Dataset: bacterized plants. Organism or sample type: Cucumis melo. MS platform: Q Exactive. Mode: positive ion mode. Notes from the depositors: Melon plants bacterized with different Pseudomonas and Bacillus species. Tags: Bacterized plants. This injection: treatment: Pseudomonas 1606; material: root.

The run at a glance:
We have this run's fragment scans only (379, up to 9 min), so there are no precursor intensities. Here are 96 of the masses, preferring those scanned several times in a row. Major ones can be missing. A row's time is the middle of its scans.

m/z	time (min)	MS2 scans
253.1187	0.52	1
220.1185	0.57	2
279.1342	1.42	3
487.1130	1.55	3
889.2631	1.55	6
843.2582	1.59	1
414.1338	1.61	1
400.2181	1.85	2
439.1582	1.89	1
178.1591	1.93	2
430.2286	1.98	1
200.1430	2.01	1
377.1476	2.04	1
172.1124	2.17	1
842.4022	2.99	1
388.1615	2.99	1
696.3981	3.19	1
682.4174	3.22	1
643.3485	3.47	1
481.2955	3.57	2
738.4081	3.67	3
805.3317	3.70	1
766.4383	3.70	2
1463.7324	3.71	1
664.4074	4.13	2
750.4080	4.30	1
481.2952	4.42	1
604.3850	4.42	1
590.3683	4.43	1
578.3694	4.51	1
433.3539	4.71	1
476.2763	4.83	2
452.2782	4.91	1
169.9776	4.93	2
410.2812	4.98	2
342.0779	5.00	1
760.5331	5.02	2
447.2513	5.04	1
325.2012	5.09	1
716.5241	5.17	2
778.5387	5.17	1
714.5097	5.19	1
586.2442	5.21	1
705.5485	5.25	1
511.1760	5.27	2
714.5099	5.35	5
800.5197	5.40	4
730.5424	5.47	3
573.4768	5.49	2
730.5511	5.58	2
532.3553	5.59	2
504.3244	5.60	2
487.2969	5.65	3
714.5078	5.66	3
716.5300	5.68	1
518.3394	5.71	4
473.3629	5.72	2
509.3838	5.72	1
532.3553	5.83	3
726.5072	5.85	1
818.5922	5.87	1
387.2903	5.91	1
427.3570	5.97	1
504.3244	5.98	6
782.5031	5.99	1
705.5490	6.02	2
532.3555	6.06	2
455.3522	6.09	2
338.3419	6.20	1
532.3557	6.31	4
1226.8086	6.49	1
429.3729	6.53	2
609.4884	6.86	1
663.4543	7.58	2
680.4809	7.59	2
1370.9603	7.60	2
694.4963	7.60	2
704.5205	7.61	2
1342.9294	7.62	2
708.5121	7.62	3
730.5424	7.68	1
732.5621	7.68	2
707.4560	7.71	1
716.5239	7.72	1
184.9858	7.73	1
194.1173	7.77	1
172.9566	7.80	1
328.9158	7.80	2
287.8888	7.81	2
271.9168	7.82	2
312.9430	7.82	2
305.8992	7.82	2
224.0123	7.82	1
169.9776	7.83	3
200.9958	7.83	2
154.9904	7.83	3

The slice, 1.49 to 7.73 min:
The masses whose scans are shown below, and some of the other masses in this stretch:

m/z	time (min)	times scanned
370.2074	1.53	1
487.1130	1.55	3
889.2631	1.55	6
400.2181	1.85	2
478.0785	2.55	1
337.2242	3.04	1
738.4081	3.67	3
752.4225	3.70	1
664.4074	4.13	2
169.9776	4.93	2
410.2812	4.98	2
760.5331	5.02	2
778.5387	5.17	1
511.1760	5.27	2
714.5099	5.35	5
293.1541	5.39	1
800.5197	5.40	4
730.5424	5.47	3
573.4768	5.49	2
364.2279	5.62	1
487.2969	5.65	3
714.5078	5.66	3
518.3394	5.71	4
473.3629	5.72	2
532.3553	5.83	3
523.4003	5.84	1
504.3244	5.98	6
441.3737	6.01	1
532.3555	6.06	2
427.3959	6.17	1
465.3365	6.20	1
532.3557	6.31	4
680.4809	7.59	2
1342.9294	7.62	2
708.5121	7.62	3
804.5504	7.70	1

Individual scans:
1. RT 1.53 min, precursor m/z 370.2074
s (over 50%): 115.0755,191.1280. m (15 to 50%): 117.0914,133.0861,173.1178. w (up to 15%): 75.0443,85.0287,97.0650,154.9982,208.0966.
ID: Ion C15H32NO9+, likely [M+NH4]+ of C15H28O9; structure open. (p = 0.94).
Peak formulas, by exact mass:
191.1280 C9H19O4+
173.1178 C9H17O3+
133.0861 C6H13O3+
117.0914 C6H13O2+
115.0755 C6H11O2+
97.0650 C6H9O+
85.0287 C4H5O2+
75.0443 C3H7O2+

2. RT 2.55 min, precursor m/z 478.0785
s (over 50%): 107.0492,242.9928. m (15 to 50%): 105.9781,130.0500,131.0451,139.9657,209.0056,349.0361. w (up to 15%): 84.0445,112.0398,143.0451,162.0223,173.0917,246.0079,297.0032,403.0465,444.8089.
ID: Ion C17H24N3O7S3+, likely [M+H]+ of C17H23N3O7S3; structure open. (p = 0.90).
Candidates for C17H23N3O7S3 [M+H]+, with the chance of each:
NC(CCC(=O)NC(CSSSCc1ccc(O)cc1)C(=O)NCC(=O)O)C(=O)O (in silico), p=11%
none of these, p=89%
Peak formulas, by exact mass:
403.0465 C15H19N2O5S3+
349.0361 C12H17N2O4S3+
246.0079 C8H8NO6S+
139.9657 CH2NO5S+
131.0451 C4H7N2O3+
130.0500 C5H8NO3+
107.0492 C7H7O+

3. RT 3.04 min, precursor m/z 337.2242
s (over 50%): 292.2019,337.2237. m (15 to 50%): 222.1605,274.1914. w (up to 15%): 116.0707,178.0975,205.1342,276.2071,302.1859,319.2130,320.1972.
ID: Ion C17H29N4O3+, likely [M+H]+ of C17H28N4O3; structure open. (p = 0.78). Likely class: Carboxylic acids and derivatives.
Peak formulas, by exact mass:
337.2237 C17H29N4O3+ (precursor)
320.1972 C17H26N3O3+
319.2130 C17H27N4O2+
302.1859 C17H24N3O2+
292.2019 C16H26N3O2+
276.2071 C16H26N3O+
274.1914 C16H24N3O+
222.1605 C12H20N3O+
116.0707 C5H10NO2+

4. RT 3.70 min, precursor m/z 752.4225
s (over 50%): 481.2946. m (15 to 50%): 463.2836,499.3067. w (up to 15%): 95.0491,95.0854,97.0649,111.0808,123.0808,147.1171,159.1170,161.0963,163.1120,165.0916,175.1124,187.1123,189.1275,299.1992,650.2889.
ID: Ion C39H62NO13+, likely [M+NH4]+ of C39H58O13; structure open. (p = 0.78).
Peak formulas, by exact mass:
499.3067 C30H43O6+
481.2946 C30H41O5+
189.1275 C13H17O+
187.1123 C13H15O+
175.1124 C12H15O+
165.0916 C10H13O2+
163.1120 C11H15O+
161.0963 C11H13O+
159.1170 C12H15+
147.1171 C11H15+
123.0808 C8H11O+
111.0808 C7H11O+
97.0649 C6H9O+
95.0854 C7H11+
95.0491 C6H7O+

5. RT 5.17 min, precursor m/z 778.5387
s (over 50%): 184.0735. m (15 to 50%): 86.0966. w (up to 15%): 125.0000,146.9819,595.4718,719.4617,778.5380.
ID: Ion C44H77NO8P+, likely [M+H]+ of C44H76NO8P; structure open. (p = 0.97). Likely class: Glycerophospholipids.
Peak formulas, by exact mass:
778.5380 C44H77NO8P+ (precursor)
184.0735 C5H15NO4P+
125.0000 C2H6O4P+
86.0966 C5H12N+

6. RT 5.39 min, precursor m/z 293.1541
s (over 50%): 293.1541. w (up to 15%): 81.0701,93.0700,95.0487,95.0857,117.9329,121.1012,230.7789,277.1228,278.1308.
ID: Best ion formula, uncertain: C20H21O2+. (p = 0.89).
Peak formulas, by exact mass:
293.1541 C20H21O2+ (precursor)
278.1308 C19H18O2+•
277.1228 C19H17O2+
121.1012 C9H13+
95.0857 C7H11+
95.0487 C6H7O+
93.0700 C7H9+
81.0701 C6H9+

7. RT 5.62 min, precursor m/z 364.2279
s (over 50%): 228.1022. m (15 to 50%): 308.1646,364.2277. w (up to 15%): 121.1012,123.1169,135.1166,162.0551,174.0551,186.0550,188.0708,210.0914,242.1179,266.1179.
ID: The ion is C24H30NO2+. (p = 0.98).
Peak formulas, by exact mass:
364.2277 C24H30NO2+ (precursor)
308.1646 C20H22NO2+
266.1179 C17H16NO2+
228.1022 C14H14NO2+
188.0708 C11H10NO2+
186.0550 C11H8NO2+
174.0551 C10H8NO2+

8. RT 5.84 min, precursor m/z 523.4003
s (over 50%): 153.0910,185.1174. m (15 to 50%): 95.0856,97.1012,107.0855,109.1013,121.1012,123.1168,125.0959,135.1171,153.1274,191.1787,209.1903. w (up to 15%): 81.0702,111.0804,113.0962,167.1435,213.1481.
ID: Best ion formula, uncertain: C31H55O6+. This ion alone may not settle the call. (p = 0.54).
Peak formulas, by exact mass:
213.1481 C12H21O3+
209.1903 C14H25O+
185.1174 C10H17O3+
167.1435 C11H19O+
153.1274 C10H17O+
153.0910 C9H13O2+
135.1171 C10H15+
125.0959 C8H13O+
123.1168 C9H15+
121.1012 C9H13+
113.0962 C7H13O+
111.0804 C7H11O+
109.1013 C8H13+
107.0855 C8H11+
97.1012 C7H13+
95.0856 C7H11+
81.0702 C6H9+

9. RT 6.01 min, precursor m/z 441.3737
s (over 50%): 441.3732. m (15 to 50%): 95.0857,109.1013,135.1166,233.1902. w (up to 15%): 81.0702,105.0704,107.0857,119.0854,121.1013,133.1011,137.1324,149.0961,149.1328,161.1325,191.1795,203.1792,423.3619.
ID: The ion is C30H49O2+. (p = 1.00). Likely class: Prenol lipids.
Peak formulas, by exact mass:
441.3732 C30H49O2+ (precursor)
423.3619 C30H47O+
233.1902 C16H25O+
203.1792 C15H23+
191.1795 C14H23+
161.1325 C12H17+
149.1328 C11H17+
149.0961 C10H13O+
137.1324 C10H17+
135.1166 C10H15+
133.1011 C10H13+
121.1013 C9H13+
119.0854 C9H11+
109.1013 C8H13+
107.0857 C8H11+
105.0704 C8H9+
95.0857 C7H11+
81.0702 C6H9+

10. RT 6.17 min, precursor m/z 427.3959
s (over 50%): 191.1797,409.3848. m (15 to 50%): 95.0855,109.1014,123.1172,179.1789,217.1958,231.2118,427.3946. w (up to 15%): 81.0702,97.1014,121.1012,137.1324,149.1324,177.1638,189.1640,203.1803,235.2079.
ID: Ion C30H51O+, likely [M+H]+ of C30H50O; structure open. (p = 0.96).
Peak formulas, by exact mass:
427.3946 C30H51O+ (precursor)
409.3848 C30H49+
231.2118 C17H27+
217.1958 C16H25+
203.1803 C15H23+
191.1797 C14H23+
189.1640 C14H21+
179.1789 C13H23+
177.1638 C13H21+
149.1324 C11H17+
137.1324 C10H17+
123.1172 C9H15+
121.1012 C9H13+
109.1014 C8H13+
97.1014 C7H13+
95.0855 C7H11+
81.0702 C6H9+

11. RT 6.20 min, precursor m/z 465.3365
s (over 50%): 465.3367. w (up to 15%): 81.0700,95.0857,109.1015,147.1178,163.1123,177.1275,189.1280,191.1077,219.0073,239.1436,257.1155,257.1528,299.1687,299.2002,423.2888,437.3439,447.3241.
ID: The ion is C31H45O3+. (p = 0.98). Likely class: Prenol lipids.
Peak formulas, by exact mass:
465.3367 C31H45O3+ (precursor)
447.3241 C31H43O2+
437.3439 C30H45O2+
423.2888 C28H39O3+
299.2002 C20H27O2+
257.1528 C17H21O2+
239.1436 C17H19O+
191.1077 C12H15O2+
189.1280 C13H17O+
177.1275 C12H17O+
163.1123 C11H15O+
147.1178 C11H15+
109.1015 C8H13+
95.0857 C7H11+
81.0700 C6H9+

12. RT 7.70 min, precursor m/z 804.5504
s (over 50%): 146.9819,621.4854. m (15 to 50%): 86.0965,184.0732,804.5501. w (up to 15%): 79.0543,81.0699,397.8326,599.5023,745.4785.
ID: Ion C44H80NNaO8P+, likely [M+Na]+ of C44H80NO8P; structure open. (p = 0.94). Likely class: Glycerophospholipids.
Peak formulas, by exact mass:
804.5501 C44H80NNaO8P+ (precursor)
745.4785 C41H71NaO8P+
146.9819 C2H5NaO4P+
86.0965 C5H12N+
79.0543 C6H7+

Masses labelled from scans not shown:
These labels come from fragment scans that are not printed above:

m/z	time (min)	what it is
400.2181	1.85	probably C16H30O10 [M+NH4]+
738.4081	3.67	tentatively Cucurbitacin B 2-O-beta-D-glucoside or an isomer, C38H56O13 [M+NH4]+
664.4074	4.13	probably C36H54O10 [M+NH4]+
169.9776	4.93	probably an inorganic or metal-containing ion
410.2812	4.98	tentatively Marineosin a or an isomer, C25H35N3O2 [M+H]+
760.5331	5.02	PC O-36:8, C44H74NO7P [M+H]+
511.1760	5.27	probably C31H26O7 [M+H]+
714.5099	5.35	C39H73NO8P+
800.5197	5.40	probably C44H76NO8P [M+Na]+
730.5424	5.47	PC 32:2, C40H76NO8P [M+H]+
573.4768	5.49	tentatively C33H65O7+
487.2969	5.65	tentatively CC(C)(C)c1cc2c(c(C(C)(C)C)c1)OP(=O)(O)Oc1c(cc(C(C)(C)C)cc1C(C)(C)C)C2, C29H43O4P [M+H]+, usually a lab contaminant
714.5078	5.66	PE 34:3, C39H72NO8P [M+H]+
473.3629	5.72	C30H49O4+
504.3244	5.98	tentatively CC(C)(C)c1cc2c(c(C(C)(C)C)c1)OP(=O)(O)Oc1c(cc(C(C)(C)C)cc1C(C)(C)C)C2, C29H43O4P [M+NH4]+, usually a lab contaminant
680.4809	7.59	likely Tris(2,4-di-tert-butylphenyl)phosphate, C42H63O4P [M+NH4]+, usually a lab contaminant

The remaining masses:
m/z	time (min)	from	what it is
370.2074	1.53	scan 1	probably C15H28O9 [M+NH4]+
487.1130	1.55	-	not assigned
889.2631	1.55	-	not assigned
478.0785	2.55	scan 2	probably C17H23N3O7S3 [M+H]+
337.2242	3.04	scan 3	probably C17H28N4O3 [M+H]+
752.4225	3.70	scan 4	probably C39H58O13 [M+NH4]+
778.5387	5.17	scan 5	probably C44H76NO8P [M+H]+
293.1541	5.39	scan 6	tentatively C20H21O2+
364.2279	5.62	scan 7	C24H30NO2+
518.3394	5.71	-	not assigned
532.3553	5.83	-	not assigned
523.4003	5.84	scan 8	tentatively C31H55O6+
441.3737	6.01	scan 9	C30H49O2+
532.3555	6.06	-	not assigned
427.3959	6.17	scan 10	probably C30H50O [M+H]+
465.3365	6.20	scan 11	C31H45O3+
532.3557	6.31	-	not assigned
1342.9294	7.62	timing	probably [2M+NH4]+ of the molecule that gives 680.4809 (likely Tris(2,4-di-tert-butylphenyl)phosphate), usually a lab contaminant
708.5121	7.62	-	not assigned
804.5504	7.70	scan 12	probably C44H80NO8P [M+Na]+

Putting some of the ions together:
- At 7.59 min, 2 masses probably come from one molecule, likely Tris(2,4-di-tert-butylphenyl)phosphate (C42H63O4P), usually a lab contaminant: 680.4809 [M+NH4]+ and 1342.9294 [2M+NH4]+.